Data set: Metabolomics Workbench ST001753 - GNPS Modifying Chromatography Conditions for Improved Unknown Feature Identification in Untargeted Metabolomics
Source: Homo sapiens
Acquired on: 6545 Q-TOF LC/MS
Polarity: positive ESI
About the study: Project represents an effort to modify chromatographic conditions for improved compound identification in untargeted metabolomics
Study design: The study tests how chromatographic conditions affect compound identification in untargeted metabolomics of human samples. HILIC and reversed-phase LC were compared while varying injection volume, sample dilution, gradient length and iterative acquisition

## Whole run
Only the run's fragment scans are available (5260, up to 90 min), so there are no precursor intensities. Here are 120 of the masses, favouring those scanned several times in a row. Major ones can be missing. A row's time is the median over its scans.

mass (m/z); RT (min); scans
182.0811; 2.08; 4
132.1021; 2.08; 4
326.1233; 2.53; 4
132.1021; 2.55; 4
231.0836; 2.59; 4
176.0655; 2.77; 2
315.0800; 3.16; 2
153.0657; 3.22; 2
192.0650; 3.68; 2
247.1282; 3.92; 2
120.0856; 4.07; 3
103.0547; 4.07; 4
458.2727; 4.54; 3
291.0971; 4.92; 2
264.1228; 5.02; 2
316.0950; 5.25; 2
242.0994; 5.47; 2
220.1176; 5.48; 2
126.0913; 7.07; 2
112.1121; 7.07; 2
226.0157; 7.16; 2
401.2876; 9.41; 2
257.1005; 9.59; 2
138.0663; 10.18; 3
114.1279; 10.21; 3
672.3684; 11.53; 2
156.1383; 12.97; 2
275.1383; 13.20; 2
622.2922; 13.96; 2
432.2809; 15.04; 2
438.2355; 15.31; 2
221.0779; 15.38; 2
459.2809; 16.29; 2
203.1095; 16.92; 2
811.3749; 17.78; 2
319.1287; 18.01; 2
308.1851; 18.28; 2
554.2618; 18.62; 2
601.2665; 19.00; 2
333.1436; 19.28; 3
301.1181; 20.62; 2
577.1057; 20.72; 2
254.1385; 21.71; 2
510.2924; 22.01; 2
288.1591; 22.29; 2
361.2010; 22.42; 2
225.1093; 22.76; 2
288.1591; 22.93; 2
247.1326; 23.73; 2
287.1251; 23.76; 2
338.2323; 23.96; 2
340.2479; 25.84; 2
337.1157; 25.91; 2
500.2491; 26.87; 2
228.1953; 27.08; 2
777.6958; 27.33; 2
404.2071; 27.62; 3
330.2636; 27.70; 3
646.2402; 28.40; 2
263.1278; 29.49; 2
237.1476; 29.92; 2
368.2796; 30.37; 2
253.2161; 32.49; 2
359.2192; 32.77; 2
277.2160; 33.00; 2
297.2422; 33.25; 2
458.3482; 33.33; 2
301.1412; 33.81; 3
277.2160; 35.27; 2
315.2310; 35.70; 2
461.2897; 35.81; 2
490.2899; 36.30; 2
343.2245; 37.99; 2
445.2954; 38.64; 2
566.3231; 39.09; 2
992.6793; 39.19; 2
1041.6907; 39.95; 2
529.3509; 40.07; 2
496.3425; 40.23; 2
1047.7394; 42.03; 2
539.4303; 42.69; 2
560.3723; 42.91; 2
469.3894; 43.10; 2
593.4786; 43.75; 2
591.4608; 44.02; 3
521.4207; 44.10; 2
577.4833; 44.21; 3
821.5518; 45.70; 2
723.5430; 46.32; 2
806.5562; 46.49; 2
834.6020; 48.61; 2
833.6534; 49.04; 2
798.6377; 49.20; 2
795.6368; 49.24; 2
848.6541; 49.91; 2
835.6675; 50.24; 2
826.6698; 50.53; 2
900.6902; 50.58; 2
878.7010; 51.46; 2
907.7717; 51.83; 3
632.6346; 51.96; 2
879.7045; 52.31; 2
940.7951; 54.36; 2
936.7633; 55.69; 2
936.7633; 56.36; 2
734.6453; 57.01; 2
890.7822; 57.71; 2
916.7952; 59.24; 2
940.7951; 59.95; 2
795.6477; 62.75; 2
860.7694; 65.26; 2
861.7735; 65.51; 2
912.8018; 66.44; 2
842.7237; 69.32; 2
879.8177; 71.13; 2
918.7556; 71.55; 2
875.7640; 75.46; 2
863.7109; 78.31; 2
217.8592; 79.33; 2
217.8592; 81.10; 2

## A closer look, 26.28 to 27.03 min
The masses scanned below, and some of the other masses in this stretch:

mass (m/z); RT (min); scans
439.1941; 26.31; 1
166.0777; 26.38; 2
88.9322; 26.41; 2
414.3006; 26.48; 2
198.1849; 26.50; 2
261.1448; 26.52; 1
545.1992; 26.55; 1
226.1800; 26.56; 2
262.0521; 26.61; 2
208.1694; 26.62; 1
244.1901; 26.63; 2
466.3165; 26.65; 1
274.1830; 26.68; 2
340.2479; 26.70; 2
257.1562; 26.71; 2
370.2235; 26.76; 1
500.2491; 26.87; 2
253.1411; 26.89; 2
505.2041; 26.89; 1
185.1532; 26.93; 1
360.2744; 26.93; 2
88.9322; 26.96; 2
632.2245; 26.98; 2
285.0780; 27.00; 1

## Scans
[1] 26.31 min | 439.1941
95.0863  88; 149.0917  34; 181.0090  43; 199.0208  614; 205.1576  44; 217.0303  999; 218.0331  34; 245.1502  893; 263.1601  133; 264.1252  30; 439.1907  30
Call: Best ion formula, uncertain: C20H32NaO9+. The call may need more than this one scan. Confidence 0.57.
Assigned peaks: m/z 199.0208 C6H8NaO6+ | m/z 205.1576 C14H21O+ | m/z 245.1502 C14H22NaO2+ | m/z 263.1601 C14H24NaO3+ | m/z 439.1907 C20H32NaO9+ precursor

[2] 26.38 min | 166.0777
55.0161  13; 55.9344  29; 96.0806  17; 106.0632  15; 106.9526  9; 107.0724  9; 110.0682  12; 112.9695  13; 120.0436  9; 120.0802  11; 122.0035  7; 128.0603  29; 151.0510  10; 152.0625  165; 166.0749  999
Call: No annotation.

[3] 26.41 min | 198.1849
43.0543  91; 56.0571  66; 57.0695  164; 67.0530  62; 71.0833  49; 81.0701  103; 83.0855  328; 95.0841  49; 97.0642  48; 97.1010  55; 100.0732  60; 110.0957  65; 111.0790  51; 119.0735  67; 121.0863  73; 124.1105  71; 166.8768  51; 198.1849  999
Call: The ion is C12H24NO+. Confidence 0.99.
Chance of each structure for C12H23NO [M+H]+: Azacyclotridecan-2-one, O=C1CCCCCCCCCCCN1, p=0.19 | N-Octyl-2-pyrrolidone, CCCCCCCCN1CCCC1=O, p=0.12 | not listed, p=0.69
Assigned peaks: m/z 43.0543 C3H7+ | m/z 57.0695 C4H9+ | m/z 81.0701 C6H9+ | m/z 83.0855 C6H11+ | m/z 97.0642 C6H9O+ | m/z 97.1010 C7H13+ | m/z 110.0957 C7H12N+ loss of C5H12O | m/z 198.1849 C12H24NO+ precursor

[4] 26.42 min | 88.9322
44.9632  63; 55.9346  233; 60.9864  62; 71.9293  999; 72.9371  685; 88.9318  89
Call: Reads as inorganic or metal-containing ion. Confidence 0.80.

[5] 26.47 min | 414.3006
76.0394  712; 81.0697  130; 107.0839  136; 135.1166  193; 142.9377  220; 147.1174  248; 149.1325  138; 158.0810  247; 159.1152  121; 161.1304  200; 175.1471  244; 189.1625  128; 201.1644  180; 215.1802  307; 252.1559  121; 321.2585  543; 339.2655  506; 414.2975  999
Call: The ion is C26H40NO3+. Confidence 1.00.
Assigned peaks: m/z 76.0394 C2H6NO2+ | m/z 81.0697 C6H9+ | m/z 135.1166 C10H15+ | m/z 147.1174 C11H15+ | m/z 149.1325 C11H17+ | m/z 158.0810 C7H12NO3+ | m/z 175.1471 C13H19+ | m/z 189.1625 C14H21+ | m/z 321.2585 C24H33+ loss of C2H7NO3 | m/z 414.2975 C26H40NO3+ precursor

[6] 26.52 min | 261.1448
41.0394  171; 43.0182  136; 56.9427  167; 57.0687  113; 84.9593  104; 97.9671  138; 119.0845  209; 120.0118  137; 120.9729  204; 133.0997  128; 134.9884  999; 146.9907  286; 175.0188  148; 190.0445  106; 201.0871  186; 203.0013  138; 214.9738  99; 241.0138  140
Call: Small ions: 119.0845 C9H11+, 43.0182 C2H3O+.

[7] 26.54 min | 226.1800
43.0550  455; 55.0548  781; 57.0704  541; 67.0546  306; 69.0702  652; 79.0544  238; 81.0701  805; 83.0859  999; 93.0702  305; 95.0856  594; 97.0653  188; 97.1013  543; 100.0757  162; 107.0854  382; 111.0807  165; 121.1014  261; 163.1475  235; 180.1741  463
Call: The ion is C13H24NO2+. Confidence 1.00.
Assigned peaks: m/z 43.0550 C3H7+ | m/z 55.0548 C4H7+ | m/z 57.0704 C4H9+ | m/z 67.0546 C5H7+ | m/z 69.0702 C5H9+ | m/z 79.0544 C6H7+ | m/z 81.0701 C6H9+ | m/z 83.0859 C6H11+ | m/z 93.0702 C7H9+ | m/z 95.0856 C7H11+ | m/z 97.0653 C6H9O+ | m/z 97.1013 C7H13+ | m/z 100.0757 C5H10NO+ | m/z 107.0854 C8H11+ | m/z 111.0807 C7H11O+ | m/z 121.1014 C9H13+ | m/z 163.1475 C12H19+ loss of CH5NO2 | m/z 180.1741 C12H22N+ loss of CH2O2

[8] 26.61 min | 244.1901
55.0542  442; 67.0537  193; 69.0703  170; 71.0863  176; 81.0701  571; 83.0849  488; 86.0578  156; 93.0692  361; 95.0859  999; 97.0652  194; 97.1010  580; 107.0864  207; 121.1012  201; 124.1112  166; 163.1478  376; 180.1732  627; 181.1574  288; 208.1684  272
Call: Ion C13H26NO3+, likely [M+H]+ of C13H25NO3; structure open. Confidence 0.97.
Chance of each structure for C13H25NO3 [M+H]+: 13-amino-13-oxotridecanoic acid, NC(=O)CCCCCCCCCCCC(=O)O (in silico), p=0.17 | not listed, p=0.83
Assigned peaks: m/z 55.0542 C4H7+ | m/z 67.0537 C5H7+ | m/z 69.0703 C5H9+ | m/z 71.0863 C5H11+ | m/z 81.0701 C6H9+ | m/z 83.0849 C6H11+ | m/z 93.0692 C7H9+ | m/z 95.0859 C7H11+ | m/z 97.0652 C6H9O+ | m/z 97.1010 C7H13+ | m/z 121.1012 C9H13+ | m/z 124.1112 C8H14N+ | m/z 163.1478 C12H19+ | m/z 181.1574 C12H21O+ loss of CH5NO2 | m/z 208.1684 C13H22NO+ loss of 2 H2O

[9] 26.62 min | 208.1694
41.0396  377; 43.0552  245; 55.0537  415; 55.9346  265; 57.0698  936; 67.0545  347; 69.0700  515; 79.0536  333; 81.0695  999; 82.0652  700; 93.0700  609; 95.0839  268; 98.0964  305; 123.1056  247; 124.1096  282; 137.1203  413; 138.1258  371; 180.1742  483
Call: Appears at about the same time as scan 8, and the two masses fit one molecule, C13H25NO3, as [M+H]+ there and [M+H-2H2O]+ here. The ion is then C13H22NO+.
Assigned peaks: m/z 55.0537 C4H7+ | m/z 57.0698 C4H9+ | m/z 67.0545 C5H7+ | m/z 69.0700 C5H9+ | m/z 79.0536 C6H7+ | m/z 81.0695 C6H9+ | m/z 82.0652 C5H8N+ | m/z 93.0700 C7H9+ | m/z 98.0964 C6H12N+ | m/z 180.1742 C12H22N+ loss of CO

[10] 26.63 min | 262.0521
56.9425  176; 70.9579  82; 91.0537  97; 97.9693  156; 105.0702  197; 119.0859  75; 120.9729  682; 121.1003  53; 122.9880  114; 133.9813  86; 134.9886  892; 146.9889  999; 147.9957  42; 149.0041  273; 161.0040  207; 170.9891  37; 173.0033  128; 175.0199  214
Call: Reads as iron adduct ion (FeC12H16NO2+). Confidence 0.82.

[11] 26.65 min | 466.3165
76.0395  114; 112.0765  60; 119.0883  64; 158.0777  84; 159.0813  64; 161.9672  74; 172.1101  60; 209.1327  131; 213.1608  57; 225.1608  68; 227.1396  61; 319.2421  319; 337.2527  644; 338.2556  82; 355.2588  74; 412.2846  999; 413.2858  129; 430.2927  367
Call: Tentatively glycocholic acid, CC(CCC(=O)NCC(=O)O)C1CCC2C3C(O)CC4CC(O)CCC4(C)C3CC(O)C12C or a related isomer (C26H43NO6, [M+H]+). The call may need more than this one scan. Confidence 0.52.
Assigned peaks: m/z 76.0395 C2H6NO2+ | m/z 209.1327 C16H17+ | m/z 319.2421 C24H31+ | m/z 337.2527 C24H33O+ | m/z 412.2846 C26H38NO3+ loss of 3 H2O | m/z 430.2927 C26H40NO4+ loss of 2 H2O

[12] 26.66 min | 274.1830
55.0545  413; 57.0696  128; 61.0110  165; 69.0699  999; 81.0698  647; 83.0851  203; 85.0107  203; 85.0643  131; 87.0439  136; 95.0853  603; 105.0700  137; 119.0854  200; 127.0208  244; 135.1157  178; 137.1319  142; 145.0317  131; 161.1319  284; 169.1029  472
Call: The ion is C14H28NO2S+. Confidence 0.99.
Assigned peaks: m/z 55.0545 C4H7+ | m/z 57.0696 C4H9+ | m/z 61.0110 C2H5S+ | m/z 69.0699 C5H9+ | m/z 81.0698 C6H9+ | m/z 83.0851 C6H11+ | m/z 85.0107 C4H5S+ | m/z 85.0643 C5H9O+ | m/z 87.0439 C4H7O2+ | m/z 95.0853 C7H11+ | m/z 105.0700 C8H9+ | m/z 119.0854 C9H11+ | m/z 127.0208 C6H7OS+ | m/z 135.1157 C10H15+ | m/z 137.1319 C10H17+ | m/z 145.0317 C6H9O2S+ | m/z 161.1319 C12H17+

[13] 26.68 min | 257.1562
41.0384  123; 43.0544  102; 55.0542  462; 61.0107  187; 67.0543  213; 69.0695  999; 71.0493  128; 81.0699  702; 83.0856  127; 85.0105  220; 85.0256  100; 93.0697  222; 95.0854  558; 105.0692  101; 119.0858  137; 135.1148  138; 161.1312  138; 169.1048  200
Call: Best ion formula, uncertain: C14H25O2S+. Confidence 0.72.
Assigned peaks: m/z 41.0384 C3H5+ | m/z 43.0544 C3H7+ | m/z 55.0542 C4H7+ | m/z 61.0107 C2H5S+ | m/z 67.0543 C5H7+ | m/z 69.0695 C5H9+ | m/z 71.0493 C4H7O+ | m/z 81.0699 C6H9+ | m/z 83.0856 C6H11+ | m/z 85.0105 C4H5S+ | m/z 93.0697 C7H9+ | m/z 95.0854 C7H11+ | m/z 105.0692 C8H9+ | m/z 119.0858 C9H11+ | m/z 161.1312 C12H17+ | m/z 169.1048 C10H17S+ loss of C4H8O2

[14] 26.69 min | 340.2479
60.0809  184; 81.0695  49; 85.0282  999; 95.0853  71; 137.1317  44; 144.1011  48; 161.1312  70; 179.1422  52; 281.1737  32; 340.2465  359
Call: CAR 12:2, C19H33NO4, [M+H]+; acylcarnitine by its class-specific fragments. Double-bond position and branching are not determined.
Assigned peaks: m/z 60.0809 C3H10N+ | m/z 81.0695 C6H9+ | m/z 85.0282 C4H5O2+ | m/z 95.0853 C7H11+ | m/z 137.1317 C10H17+ | m/z 144.1011 C7H14NO2+ | m/z 161.1312 C12H17+ | m/z 179.1422 C12H19O+ | m/z 340.2465 C19H34NO4+ precursor

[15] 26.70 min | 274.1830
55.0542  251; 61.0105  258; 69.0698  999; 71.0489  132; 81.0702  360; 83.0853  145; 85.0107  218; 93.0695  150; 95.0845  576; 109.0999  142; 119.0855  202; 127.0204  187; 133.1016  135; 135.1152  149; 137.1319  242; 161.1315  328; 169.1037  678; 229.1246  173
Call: Best ion formula, uncertain: C14H28NO2S+. Confidence 0.76.
Assigned peaks: m/z 55.0542 C4H7+ | m/z 61.0105 C2H5S+ | m/z 69.0698 C5H9+ | m/z 71.0489 C4H7O+ | m/z 81.0702 C6H9+ | m/z 83.0853 C6H11+ | m/z 85.0107 C4H5S+ | m/z 93.0695 C7H9+ | m/z 95.0845 C7H11+ | m/z 119.0855 C9H11+ | m/z 127.0204 C6H7OS+ | m/z 133.1016 C10H13+ | m/z 137.1319 C10H17+ | m/z 161.1315 C12H17+ | m/z 169.1037 C10H17S+ | m/z 229.1246 C12H21O2S+ loss of C2H7N

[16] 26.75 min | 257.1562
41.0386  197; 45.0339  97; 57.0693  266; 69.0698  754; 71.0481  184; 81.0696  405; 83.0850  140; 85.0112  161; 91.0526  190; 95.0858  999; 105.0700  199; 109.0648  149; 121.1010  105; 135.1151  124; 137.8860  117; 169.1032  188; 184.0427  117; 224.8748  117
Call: Best ion formula, uncertain: C14H25O2S+. This scan alone may not settle the call. Confidence 0.67.
Assigned peaks: m/z 41.0386 C3H5+ | m/z 45.0339 C2H5O+ | m/z 57.0693 C4H9+ | m/z 69.0698 C5H9+ | m/z 71.0481 C4H7O+ | m/z 81.0696 C6H9+ | m/z 83.0850 C6H11+ | m/z 85.0112 C4H5S+ | m/z 95.0858 C7H11+ | m/z 105.0700 C8H9+ | m/z 109.0648 C7H9O+ | m/z 121.1010 C9H13+ | m/z 169.1032 C10H17S+ loss of C4H8O2

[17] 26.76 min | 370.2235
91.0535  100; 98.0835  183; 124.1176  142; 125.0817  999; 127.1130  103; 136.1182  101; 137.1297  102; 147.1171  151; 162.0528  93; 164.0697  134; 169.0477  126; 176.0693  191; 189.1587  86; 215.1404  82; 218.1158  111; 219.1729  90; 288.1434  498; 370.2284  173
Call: Best ion formula, uncertain: C20H28N5O2+. Confidence 0.84.
Assigned peaks: m/z 91.0535 C7H7+ | m/z 125.0817 C5H9N4+ | m/z 147.1171 C11H15+ | m/z 164.0697 C9H10NO2+ | m/z 176.0693 C10H10NO2+ | m/z 189.1587 C9H21N2O2+ | m/z 218.1158 C11H14N4O+• | m/z 219.1729 C15H23O+ | m/z 288.1434 C14H18N5O2+ loss of C6H10

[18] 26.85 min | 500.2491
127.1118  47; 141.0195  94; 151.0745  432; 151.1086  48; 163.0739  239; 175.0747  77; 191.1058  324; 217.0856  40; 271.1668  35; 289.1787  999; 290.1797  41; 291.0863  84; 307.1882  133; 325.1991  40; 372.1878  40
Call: Ion C24H38NO10+, likely [M+NH4]+ of C24H34O10; structure open. Confidence 0.95.
Assigned peaks: m/z 127.1118 C8H15O+ | m/z 151.0745 C9H11O2+ | m/z 175.0747 C11H11O2+ | m/z 191.1058 C12H15O2+ | m/z 289.1787 C18H25O3+ | m/z 307.1882 C18H27O4+ | m/z 325.1991 C18H29O5+

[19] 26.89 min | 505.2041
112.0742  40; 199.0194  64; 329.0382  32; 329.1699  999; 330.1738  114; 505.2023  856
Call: Elutes with scan 18, and together they fit one molecule, C24H34O10, as [M+NH4]+ there and [M+Na]+ here. So this ion is probably C24H34NaO10+.

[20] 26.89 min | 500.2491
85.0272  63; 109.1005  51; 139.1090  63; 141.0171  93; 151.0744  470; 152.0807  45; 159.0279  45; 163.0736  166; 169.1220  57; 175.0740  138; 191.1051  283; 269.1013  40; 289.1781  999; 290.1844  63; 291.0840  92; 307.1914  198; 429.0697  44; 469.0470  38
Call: Small ions: 169.1220 C10H17O2+, 109.1005 C8H13+.

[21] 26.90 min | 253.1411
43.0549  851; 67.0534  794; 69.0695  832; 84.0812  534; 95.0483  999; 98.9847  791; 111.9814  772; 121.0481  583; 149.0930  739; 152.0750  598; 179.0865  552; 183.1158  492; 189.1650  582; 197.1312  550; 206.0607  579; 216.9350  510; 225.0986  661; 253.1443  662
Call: Small ions: 84.0812 C5H10N+, 69.0695 C5H9+, 67.0534 C5H7+, 43.0549 C3H7+. Possible markers: 84.0812 (lysine or pipecolate immonium).

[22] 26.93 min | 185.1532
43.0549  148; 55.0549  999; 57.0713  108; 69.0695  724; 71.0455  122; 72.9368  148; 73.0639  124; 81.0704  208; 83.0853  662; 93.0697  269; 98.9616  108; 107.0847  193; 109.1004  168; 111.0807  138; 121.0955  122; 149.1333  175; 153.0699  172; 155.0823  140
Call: The ion is C11H21O2+. Confidence 1.00.
Chance of each structure: delta-Undecalactone, CCCCCCC1CCCC(=O)O1 as [M+H]+, p=0.10 | CCCCCCC1(C)CCC(=O)O1 as [M+H]+, p=0.07 | 3S-hydroxy-undecanoic acid, CCCCCCCCC(O)CC(=O)O as [M+H-H2O]+, p=0.04 | 11-hydroxyundecanoic acid, O=C(O)CCCCCCCCCCO as [M+H-H2O]+, p=0.04 | not listed, p=0.75
Assigned peaks: m/z 43.0549 C3H7+ | m/z 55.0549 C4H7+ | m/z 69.0695 C5H9+ | m/z 73.0639 C4H9O+ | m/z 81.0704 C6H9+ | m/z 83.0853 C6H11+ | m/z 93.0697 C7H9+ | m/z 107.0847 C8H11+ | m/z 109.1004 C8H13+ loss of C3H8O2 | m/z 111.0807 C7H11O+ loss of C4H10O

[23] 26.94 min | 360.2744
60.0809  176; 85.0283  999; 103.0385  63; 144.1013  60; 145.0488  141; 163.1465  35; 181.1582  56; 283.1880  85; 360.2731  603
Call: acylcarnitine; CAR 12:0;O; C19H37NO5; [M+H]+.
Assigned peaks: m/z 60.0809 C3H10N+ | m/z 85.0283 C4H5O2+ | m/z 103.0385 C4H7O3+ | m/z 144.1013 C7H14NO2+ | m/z 145.0488 C6H9O4+ | m/z 181.1582 C12H21O+ | m/z 360.2731 C19H38NO5+ precursor

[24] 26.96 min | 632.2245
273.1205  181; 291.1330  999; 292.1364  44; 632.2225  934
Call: Candidate ion formulas, none certain: C33H34N3O10+, score 0.37; C30H35FN3O11+, score 0.09.

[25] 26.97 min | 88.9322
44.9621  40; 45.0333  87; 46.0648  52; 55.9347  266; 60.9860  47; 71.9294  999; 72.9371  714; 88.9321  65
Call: Reads as inorganic or metal-containing ion. Confidence 0.80.

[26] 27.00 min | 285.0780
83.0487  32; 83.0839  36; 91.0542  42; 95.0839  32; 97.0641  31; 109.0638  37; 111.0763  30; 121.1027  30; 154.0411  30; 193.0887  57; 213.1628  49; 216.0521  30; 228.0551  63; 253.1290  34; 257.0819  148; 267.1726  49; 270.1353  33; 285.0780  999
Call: Neutral losses: CO to 257.0819. Small ions: 91.0542 C7H7+. Possible markers: 91.0542 (benzyl or tropylium).

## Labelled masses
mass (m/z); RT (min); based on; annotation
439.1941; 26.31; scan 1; tentatively C20H32NaO9+
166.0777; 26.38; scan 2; unlabelled
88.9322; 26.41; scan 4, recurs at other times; probably an inorganic or metal-containing ion (perhaps background, or a peak's tail)
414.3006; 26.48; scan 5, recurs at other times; C26H40NO3+ (perhaps background, or a peak's tail)
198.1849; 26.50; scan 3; C12H24NO+
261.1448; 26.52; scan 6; unlabelled
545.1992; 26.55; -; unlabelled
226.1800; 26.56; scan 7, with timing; probably [M+H-H2O]+ of the molecule that gives 244.1901 (C13H25NO3)
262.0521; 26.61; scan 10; probably an iron adduct ion
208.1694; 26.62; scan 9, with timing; probably [M+H-2H2O]+ of the molecule that gives 244.1901 (C13H25NO3)
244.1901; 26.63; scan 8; probably C13H25NO3 [M+H]+
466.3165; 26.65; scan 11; tentatively glycocholic acid or an isomer, C26H43NO6 [M+H]+
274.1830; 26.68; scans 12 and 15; C14H28NO2S+
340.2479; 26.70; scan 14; CAR 12:2, C19H33NO4 [M+H]+
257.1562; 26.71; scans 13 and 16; tentatively C14H25O2S+
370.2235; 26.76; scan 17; tentatively C20H28N5O2+
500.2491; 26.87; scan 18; probably C24H34O10 [M+NH4]+
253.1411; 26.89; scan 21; unlabelled
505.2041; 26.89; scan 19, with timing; probably [M+Na]+ of the molecule that gives 500.2491 (C24H34O10)
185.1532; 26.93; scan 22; C11H21O2+
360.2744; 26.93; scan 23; CAR 12:0;O, C19H37NO5 [M+H]+
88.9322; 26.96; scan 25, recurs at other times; probably an inorganic or metal-containing ion (perhaps background, or a peak's tail)
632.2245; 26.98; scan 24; unlabelled
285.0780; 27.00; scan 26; unlabelled

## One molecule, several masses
- At 26.63 min, 3 masses probably come from one molecule, C13H25NO3: 244.1901 [M+H]+, 226.1800 [M+H-H2O]+ and 208.1694 [M+H-2H2O]+.
- At 26.87 min, 2 masses probably come from one molecule, C24H34O10: 500.2491 [M+NH4]+ and 505.2041 [M+Na]+.